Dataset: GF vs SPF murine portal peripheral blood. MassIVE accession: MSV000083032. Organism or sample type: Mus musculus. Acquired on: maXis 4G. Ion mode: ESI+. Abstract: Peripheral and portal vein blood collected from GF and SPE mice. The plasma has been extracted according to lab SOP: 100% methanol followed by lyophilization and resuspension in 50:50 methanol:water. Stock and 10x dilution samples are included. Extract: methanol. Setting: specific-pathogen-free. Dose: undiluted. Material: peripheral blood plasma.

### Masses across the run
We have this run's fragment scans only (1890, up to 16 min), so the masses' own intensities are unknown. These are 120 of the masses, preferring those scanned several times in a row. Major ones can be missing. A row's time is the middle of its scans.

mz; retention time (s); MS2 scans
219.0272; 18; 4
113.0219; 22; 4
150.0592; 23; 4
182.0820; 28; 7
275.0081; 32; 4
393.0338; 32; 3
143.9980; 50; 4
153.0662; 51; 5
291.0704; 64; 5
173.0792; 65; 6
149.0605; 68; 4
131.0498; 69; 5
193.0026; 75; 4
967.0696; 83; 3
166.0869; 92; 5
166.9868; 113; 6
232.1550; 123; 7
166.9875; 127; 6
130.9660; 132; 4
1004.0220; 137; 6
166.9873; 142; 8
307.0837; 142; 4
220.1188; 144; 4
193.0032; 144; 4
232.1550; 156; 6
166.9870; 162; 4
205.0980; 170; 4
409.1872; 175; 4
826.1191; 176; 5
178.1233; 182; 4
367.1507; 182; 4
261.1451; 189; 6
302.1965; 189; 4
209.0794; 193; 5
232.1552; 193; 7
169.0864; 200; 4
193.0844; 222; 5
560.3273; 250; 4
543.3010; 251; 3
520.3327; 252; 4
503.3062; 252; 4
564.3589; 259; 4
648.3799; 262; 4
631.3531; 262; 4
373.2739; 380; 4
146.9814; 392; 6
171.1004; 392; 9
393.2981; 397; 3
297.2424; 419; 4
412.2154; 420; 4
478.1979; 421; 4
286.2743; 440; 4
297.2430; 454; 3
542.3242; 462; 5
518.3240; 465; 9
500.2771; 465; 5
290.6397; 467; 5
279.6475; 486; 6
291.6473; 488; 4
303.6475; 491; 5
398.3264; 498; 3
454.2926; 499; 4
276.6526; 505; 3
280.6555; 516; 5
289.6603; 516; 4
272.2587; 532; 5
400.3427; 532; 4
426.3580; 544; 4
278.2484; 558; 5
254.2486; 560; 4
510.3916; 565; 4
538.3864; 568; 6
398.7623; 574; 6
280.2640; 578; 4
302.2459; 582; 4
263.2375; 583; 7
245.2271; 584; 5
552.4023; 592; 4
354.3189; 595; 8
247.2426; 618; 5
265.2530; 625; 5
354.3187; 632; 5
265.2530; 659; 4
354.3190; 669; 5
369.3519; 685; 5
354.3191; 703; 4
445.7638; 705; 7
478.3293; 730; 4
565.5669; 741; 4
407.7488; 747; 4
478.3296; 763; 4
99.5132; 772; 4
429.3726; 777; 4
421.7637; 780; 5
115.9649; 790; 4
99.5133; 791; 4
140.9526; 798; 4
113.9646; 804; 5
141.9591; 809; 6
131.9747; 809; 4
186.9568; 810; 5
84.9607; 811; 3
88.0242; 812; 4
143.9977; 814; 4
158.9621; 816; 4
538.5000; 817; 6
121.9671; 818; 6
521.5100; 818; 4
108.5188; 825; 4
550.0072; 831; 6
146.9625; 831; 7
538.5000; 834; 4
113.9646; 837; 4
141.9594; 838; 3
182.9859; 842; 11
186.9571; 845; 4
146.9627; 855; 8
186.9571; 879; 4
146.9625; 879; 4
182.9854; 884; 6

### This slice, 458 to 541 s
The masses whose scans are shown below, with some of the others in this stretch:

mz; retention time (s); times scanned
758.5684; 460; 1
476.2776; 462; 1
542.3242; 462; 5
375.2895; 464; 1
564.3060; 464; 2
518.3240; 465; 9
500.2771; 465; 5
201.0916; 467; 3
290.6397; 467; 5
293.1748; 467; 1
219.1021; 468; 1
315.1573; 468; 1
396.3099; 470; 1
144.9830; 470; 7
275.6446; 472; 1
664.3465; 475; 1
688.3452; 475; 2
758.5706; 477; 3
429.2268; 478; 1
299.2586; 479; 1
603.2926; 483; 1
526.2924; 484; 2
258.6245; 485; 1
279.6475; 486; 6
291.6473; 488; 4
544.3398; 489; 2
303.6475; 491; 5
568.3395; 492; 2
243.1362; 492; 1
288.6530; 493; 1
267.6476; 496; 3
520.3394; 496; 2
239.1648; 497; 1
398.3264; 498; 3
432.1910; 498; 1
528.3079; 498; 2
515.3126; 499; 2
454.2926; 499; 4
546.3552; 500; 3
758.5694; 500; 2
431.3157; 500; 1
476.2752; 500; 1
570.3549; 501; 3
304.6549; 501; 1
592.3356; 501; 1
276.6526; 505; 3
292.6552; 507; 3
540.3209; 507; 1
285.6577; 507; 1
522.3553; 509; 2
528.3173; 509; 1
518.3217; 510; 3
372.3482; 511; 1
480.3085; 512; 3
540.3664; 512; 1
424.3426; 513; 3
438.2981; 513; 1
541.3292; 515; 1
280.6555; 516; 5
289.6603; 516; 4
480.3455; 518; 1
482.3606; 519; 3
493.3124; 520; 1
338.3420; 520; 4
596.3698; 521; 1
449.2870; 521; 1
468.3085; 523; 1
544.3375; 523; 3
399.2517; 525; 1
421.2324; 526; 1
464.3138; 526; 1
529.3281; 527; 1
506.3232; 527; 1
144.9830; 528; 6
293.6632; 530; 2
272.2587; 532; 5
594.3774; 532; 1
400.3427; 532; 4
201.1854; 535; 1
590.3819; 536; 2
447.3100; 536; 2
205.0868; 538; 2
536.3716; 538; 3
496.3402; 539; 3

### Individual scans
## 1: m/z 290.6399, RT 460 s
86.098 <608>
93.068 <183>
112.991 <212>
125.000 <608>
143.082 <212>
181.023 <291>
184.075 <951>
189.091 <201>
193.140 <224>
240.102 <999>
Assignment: By mass alone: 86.098 C5H12N+.

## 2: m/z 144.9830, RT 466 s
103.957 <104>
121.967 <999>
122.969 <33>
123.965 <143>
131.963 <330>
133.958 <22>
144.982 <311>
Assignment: Likely inorganic or metal-containing ion. This scan alone may not settle the call. Estimated probability 0.51.

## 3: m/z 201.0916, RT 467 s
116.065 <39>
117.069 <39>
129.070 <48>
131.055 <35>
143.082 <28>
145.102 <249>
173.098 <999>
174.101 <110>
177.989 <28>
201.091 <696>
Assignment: Best ion formula, uncertain: C13H13O2+. This scan alone may not settle the call. Estimated probability 0.86.
Peak assignments:
  m/z 201.091 precursor
  m/z 173.098 C12H13O+
  m/z 145.102 C11H13+
  m/z 129.070 C10H9+

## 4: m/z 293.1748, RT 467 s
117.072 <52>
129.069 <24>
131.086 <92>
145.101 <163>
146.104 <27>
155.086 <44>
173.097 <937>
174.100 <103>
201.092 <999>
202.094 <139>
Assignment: Best ion formula, uncertain: C17H25O4+. This ion alone may not settle the call. Much of the strong signal is not assigned to this ion.

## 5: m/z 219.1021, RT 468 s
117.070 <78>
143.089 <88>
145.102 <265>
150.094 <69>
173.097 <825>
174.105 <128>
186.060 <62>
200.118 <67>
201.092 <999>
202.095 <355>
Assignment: Best ion formula, uncertain: C13H15O3+. This scan alone may not settle the call. Estimated probability 0.88.
Peak assignments:
  m/z 201.092 C13H13O2+
  m/z 174.105 C12H14O+•
  m/z 173.097 C12H13O+
  m/z 145.102 C11H13+
  m/z 117.070 C9H9+

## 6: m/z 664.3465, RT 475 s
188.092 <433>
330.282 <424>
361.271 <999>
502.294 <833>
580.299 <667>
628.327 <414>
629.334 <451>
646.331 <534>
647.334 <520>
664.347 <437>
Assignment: No annotation.

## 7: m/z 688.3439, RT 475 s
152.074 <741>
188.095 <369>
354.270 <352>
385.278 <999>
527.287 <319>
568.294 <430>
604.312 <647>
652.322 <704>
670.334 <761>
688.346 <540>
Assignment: Unassigned.

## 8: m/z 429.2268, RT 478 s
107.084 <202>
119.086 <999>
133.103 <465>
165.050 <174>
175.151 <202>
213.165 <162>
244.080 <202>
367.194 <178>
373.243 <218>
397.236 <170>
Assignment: Best ion formula, uncertain: C25H33O6+.

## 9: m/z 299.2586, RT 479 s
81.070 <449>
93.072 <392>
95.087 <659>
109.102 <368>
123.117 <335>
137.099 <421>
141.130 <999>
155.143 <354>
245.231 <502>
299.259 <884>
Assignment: Best ion formula, uncertain: C18H35O3+. Much of the strong signal is not assigned to this ion.

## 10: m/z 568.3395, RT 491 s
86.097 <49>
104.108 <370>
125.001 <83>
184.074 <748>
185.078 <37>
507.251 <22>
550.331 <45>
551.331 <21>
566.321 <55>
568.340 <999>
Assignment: Fragments are those of a lysophosphatidylcholine. Mass fits LPC 22:6, C30H50NO7P, as [M+H]+.
Peak assignments:
  m/z 568.340 precursor
  m/z 550.331 C30H49NO6P+
  m/z 184.074 C5H15NO4P+
  m/z 125.001 C2H6O4P+
  m/z 104.108 C5H14NO+
  m/z 86.097 C5H12N+

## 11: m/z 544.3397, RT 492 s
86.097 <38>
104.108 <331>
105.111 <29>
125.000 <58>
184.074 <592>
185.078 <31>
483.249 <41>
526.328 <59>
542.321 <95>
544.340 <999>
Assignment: Fragments are those of a lysophosphatidylcholine. Mass fits LPC 20:4, C28H50NO7P, as [M+H]+. Double-bond position and branching are not determined.
Peak assignments:
  m/z 544.340 precursor
  m/z 184.074 C5H15NO4P+
  m/z 125.000 C2H6O4P+
  m/z 104.108 C5H14NO+
  m/z 86.097 C5H12N+

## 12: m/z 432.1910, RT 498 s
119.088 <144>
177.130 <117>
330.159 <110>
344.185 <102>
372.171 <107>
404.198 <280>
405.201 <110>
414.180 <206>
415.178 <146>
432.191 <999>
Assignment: Mass differences fit CO to 404.198, C2H4O2 to 372.171.

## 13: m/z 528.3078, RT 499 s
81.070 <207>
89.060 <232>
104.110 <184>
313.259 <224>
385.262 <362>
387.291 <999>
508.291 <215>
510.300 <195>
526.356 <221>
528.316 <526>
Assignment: lysophosphatidylethanolamine; LPE 22:5; C27H46NO7P; [M+H]+.
Peak assignments:
  m/z 528.316 precursor
  m/z 510.300 C27H45NO6P+
  m/z 387.291 C25H39O3+
  m/z 81.070 C6H9+

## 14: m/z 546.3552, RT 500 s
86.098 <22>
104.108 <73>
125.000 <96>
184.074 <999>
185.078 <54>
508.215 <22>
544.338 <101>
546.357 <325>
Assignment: Fragments are those of a lysophosphatidylcholine. Mass fits LPC 20:3, C28H52NO7P, as [M+H]+. Double-bond position and branching are not determined.
Peak assignments:
  m/z 546.357 precursor
  m/z 184.074 C5H15NO4P+
  m/z 125.000 C2H6O4P+
  m/z 104.108 C5H14NO+

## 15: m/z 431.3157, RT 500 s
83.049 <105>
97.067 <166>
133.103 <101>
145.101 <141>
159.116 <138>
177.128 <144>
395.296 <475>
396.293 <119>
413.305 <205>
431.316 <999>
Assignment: Ion formula C27H43O4+; adduct and structure open.

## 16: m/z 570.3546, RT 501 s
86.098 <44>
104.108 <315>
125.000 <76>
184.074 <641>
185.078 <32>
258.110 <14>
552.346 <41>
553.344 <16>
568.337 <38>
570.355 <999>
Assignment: [M+H]+ of LPC 22:5, C30H52NO7P (rule-based lipid annotation). Double-bond position and branching are not determined.
Peak assignments:
  m/z 570.355 precursor
  m/z 552.346 C30H51NO6P+
  m/z 184.074 C5H15NO4P+
  m/z 125.000 C2H6O4P+
  m/z 104.108 C5H14NO+
  m/z 86.098 C5H12N+

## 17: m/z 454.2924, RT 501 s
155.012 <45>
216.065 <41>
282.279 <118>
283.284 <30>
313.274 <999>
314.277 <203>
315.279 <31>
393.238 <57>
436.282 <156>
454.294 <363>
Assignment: [M+H]+ of LPE 16:0, C21H44NO7P (rule-based lipid annotation).
Peak assignments:
  m/z 454.294 precursor
  m/z 313.274 C19H37O3+
  m/z 216.065 C5H15NO6P+
  m/z 155.012 C3H8O5P+

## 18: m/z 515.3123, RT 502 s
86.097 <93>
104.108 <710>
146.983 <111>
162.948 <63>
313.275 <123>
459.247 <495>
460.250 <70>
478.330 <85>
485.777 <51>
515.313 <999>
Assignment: By mass alone: 104.108 C5H14NO+, 86.097 C5H12N+. Often a marker: 104.108 (choline); isomers are possible.

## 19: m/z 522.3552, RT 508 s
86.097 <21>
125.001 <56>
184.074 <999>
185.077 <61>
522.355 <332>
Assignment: Ion formula C26H53NO7P+; adduct and structure open. Estimated probability 1.00. Likely class: Glycerophospholipids.
Peak assignments:
  m/z 522.355 precursor
  m/z 184.074 C5H15NO4P+
  m/z 125.001 C2H6O4P+

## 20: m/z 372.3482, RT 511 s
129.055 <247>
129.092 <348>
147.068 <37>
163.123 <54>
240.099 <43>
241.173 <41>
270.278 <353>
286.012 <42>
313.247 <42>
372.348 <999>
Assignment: By mass alone: 129.092 C7H13O2+.

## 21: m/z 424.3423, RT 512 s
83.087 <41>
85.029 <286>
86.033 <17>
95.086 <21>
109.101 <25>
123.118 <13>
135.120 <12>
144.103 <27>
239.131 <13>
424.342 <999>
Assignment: Ion formula C25H46NO4+; adduct and structure open. Estimated probability 0.99. Likely class: Fatty Acyls.
Peak assignments:
  m/z 424.342 precursor
  m/z 144.103 C7H14NO2+
  m/z 123.118 C9H15+
  m/z 109.101 C8H13+
  m/z 95.086 C7H11+
  m/z 85.029 C4H5O2+
  m/z 83.087 C6H11+

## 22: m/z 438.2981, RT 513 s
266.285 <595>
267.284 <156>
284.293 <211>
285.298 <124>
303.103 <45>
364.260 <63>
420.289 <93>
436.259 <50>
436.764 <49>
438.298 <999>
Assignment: Tentatively the lipid LPE O-16:1 (C21H44NO6P, [M+H]+). Estimated probability 0.58.
Peak assignments:
  m/z 438.298 precursor
  m/z 420.289 C21H43NO5P+
  m/z 266.285 C18H36N+

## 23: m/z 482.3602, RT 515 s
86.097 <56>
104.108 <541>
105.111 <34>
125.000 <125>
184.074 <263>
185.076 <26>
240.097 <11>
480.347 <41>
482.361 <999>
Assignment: Probably LPC O-16:0, C24H52NO6P, as [M+H]+. Estimated probability 0.75.
Peak assignments:
  m/z 482.361 precursor
  m/z 184.074 C5H15NO4P+
  m/z 125.000 C2H6O4P+
  m/z 104.108 C5H14NO+
  m/z 86.097 C5H12N+

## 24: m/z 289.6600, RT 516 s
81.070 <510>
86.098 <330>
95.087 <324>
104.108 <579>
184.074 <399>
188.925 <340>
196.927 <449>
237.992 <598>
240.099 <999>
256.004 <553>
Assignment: By mass alone: 81.070 C6H9+.

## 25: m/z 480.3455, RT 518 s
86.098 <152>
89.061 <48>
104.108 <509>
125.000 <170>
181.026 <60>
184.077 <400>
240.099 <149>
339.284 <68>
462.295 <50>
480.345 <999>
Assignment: By mass alone: 104.108 C5H14NO+, 89.061 C4H9O2+. Often a marker: 104.108 (choline); isomers are possible. Ranked ion formulas (unconfirmed): C24H51NO6P+ 0.48. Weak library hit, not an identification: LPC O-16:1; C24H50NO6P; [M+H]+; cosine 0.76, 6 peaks.

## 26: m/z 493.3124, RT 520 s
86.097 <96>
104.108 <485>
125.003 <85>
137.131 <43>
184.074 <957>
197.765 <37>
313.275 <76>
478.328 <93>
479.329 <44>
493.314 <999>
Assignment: By mass alone: 104.108 C5H14NO+, 86.097 C5H12N+. Often a marker: 104.108 (choline); isomers are possible.

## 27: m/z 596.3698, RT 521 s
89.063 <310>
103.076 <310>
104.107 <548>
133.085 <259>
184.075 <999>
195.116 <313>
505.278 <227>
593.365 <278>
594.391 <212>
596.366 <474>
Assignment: Fragments are those of a lysophosphatidylcholine. Mass fits LPC 24:6, C32H54NO7P, as [M+H]+.
Peak assignments:
  m/z 195.116 C8H20O3P+
  m/z 184.075 C5H15NO4P+
  m/z 104.107 C5H14NO+
  m/z 103.076 C5H11O2+

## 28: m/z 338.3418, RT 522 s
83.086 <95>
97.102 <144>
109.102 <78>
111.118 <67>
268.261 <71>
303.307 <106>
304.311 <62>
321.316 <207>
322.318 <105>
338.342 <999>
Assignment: Ion formula C22H44NO+; adduct and structure open. This scan alone may not settle the call.

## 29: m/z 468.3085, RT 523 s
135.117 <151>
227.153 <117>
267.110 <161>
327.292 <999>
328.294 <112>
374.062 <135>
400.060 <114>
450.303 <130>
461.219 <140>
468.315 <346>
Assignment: Best ion formula, uncertain: C22H47NO7P+.

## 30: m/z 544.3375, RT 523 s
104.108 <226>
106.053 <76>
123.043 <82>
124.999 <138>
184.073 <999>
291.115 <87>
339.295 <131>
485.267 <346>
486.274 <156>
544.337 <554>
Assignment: Mass differences fit C3H9N to 485.267. By mass alone: 104.108 C5H14NO+. Often a marker: 104.108 (choline); isomers are possible. Ranked ion formulas (unconfirmed): C30H46N3O6+ 0.17.

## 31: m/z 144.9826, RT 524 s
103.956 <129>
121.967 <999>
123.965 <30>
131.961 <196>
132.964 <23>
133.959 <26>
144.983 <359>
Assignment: Likely inorganic or metal-containing ion. This scan alone may not settle the call. Estimated probability 0.71.

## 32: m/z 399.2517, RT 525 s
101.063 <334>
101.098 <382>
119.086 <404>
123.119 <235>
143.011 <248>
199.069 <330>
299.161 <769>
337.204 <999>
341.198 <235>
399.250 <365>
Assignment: Best ion formula, uncertain: C18H40O7P+. This scan alone may not settle the call. Much of the strong signal is not assigned to this ion.

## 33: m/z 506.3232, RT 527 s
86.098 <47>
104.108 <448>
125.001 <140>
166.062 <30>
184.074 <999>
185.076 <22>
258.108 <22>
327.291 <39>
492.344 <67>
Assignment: Lipid: LPC 17:2 (C25H48NO7P, [M+H]+).
Peak assignments:
  m/z 184.074 C5H15NO4P+
  m/z 125.001 C2H6O4P+
  m/z 104.108 C5H14NO+
  m/z 86.098 C5H12N+

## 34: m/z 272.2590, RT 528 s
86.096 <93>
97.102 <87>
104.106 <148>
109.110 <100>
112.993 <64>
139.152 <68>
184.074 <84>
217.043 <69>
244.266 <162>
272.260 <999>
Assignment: Mass differences fit CO to 244.266. By mass alone: 97.102 C7H13+.

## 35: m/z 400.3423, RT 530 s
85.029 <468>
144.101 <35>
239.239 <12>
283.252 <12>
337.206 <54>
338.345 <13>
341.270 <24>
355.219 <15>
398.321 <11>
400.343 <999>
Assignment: Ion formula C23H46NO4+; adduct and structure open. This scan alone may not settle the call. Estimated probability 0.96.
Peak assignments:
  m/z 400.343 precursor
  m/z 341.270 C20H37O4+
  m/z 85.029 C4H5O2+

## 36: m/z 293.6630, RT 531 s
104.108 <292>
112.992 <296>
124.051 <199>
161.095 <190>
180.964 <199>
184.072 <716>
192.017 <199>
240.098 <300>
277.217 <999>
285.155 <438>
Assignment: No confident match or formula.

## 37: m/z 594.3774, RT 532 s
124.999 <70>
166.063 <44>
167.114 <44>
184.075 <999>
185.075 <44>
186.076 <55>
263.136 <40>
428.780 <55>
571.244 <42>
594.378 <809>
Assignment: Ion C29H57NO9P+, likely [M+H]+ of C29H56NO9P; structure open. Estimated probability 0.82. Likely class: Glycerophospholipids.
Peak assignments:
  m/z 594.378 precursor
  m/z 186.076 C8H12NO4+
  m/z 184.075 C5H15NO4P+
  m/z 166.063 C5H13NO3P+

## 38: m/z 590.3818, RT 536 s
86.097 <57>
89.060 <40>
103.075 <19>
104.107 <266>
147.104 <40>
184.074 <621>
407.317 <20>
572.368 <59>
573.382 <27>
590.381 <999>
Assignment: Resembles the [M+H]+ spectrum of LPC 18:2 (m/z 520.3398); the precursor differs by +C4H6O. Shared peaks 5, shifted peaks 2. So [M+H]+ of C30H56NO8P. The link is tentative.
Peak assignments:
  m/z 590.381 precursor
  m/z 184.074 C5H15NO4P+
  m/z 104.107 C5H14NO+
  m/z 86.097 C5H12N+

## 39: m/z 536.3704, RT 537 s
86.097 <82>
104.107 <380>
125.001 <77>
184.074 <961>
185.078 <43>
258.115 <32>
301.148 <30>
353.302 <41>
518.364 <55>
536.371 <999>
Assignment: Level 3: LPC 19:1 | C27H54NO7P | [M+H]+. The chain is known only by its carbons and double bonds.
Peak assignments:
  m/z 536.371 precursor
  m/z 518.364 C27H53NO6P+
  m/z 184.074 C5H15NO4P+
  m/z 125.001 C2H6O4P+
  m/z 104.107 C5H14NO+
  m/z 86.097 C5H12N+

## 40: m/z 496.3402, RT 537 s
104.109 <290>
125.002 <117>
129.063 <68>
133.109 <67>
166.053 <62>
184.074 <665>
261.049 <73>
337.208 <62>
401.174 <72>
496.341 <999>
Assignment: Ion formula C24H51NO7P+; adduct and structure open.

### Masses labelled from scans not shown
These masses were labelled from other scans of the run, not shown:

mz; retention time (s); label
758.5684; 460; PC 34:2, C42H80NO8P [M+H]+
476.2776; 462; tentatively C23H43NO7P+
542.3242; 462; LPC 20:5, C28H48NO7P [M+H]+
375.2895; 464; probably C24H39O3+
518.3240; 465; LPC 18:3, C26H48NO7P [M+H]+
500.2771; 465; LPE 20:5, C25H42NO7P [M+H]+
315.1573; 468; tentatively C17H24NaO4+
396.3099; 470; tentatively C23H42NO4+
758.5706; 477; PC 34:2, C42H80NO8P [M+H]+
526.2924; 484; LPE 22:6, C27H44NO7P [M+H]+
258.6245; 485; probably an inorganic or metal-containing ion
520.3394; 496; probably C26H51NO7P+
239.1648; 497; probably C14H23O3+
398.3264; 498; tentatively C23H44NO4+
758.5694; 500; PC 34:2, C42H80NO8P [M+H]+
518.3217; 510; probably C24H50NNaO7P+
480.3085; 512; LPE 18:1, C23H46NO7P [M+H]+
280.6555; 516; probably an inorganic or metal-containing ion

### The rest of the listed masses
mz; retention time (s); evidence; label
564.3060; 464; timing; probably [M+Na]+ of the molecule that gives 542.3242 (LPC 20:5)
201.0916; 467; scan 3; tentatively C13H13O2+
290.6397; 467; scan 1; no label
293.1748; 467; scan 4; tentatively C17H25O4+ (the spectrum may be mixed)
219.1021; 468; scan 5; tentatively C13H15O3+
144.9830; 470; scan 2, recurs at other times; probably an inorganic or metal-containing ion (perhaps background, or a peak's tail)
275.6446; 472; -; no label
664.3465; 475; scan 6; no label
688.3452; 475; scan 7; no label
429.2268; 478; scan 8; tentatively C25H33O6+
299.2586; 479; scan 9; tentatively C18H35O3+ (the spectrum may be mixed)
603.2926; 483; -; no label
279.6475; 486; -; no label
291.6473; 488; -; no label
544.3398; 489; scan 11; LPC 20:4, C28H50NO7P [M+H]+
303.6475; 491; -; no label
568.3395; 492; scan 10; LPC 22:6, C30H50NO7P [M+H]+
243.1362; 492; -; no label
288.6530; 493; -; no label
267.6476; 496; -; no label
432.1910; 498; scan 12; no label
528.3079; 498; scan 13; LPE 22:5, C27H46NO7P [M+H]+
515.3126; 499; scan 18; no label
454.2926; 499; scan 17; LPE 16:0, C21H44NO7P [M+H]+
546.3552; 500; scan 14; LPC 20:3, C28H52NO7P [M+H]+
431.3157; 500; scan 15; probably C27H43O4+
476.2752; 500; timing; probably [M+Na]+ of the molecule that gives 454.2926 (LPE 16:0)
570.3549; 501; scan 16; LPC 22:5, C30H52NO7P [M+H]+
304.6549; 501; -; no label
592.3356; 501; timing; probably [M+Na]+ of the molecule that gives 570.3549 (LPC 22:5)
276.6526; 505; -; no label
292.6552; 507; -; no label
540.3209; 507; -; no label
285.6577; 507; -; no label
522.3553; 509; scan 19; C26H53NO7P+
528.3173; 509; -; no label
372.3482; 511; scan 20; no label
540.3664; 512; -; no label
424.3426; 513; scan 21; C25H46NO4+
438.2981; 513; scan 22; tentatively LPE O-16:1, C21H44NO6P [M+H]+
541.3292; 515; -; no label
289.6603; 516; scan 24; no label
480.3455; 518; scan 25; no label
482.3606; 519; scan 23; likely LPC O-16:0, C24H52NO6P [M+H]+
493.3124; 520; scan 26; no label
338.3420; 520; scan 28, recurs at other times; probably C22H44NO+ (perhaps background, or a peak's tail)
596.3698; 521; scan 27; LPC 24:6, C32H54NO7P [M+H]+
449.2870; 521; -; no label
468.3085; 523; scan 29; tentatively C22H47NO7P+
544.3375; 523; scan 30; no label
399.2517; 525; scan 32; tentatively C18H40O7P+ (the spectrum may be mixed)
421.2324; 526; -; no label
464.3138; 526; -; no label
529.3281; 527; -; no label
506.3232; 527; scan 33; LPC 17:2, C25H48NO7P [M+H]+
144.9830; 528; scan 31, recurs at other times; probably an inorganic or metal-containing ion (perhaps background, or a peak's tail)
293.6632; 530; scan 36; no label
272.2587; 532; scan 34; no label
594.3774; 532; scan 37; probably C29H56NO9P [M+H]+
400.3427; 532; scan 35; probably C23H46NO4+
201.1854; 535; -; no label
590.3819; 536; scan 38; probably C30H56NO8P [M+H]+
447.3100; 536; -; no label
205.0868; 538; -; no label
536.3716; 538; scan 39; LPC 19:1, C27H54NO7P [M+H]+
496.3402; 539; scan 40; probably C24H51NO7P+

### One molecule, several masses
- At 462 s, 2 masses probably come from one molecule, LPC 20:5 (C28H48NO7P): 542.3242 [M+H]+ and 564.3060 [M+Na]+.
- At 499 s, 2 masses probably come from one molecule, LPE 16:0 (C21H44NO7P): 454.2926 [M+H]+ and 476.2752 [M+Na]+.
- At 501 s, 2 masses probably come from one molecule, LPC 22:5 (C30H52NO7P): 570.3549 [M+H]+ and 592.3356 [M+Na]+.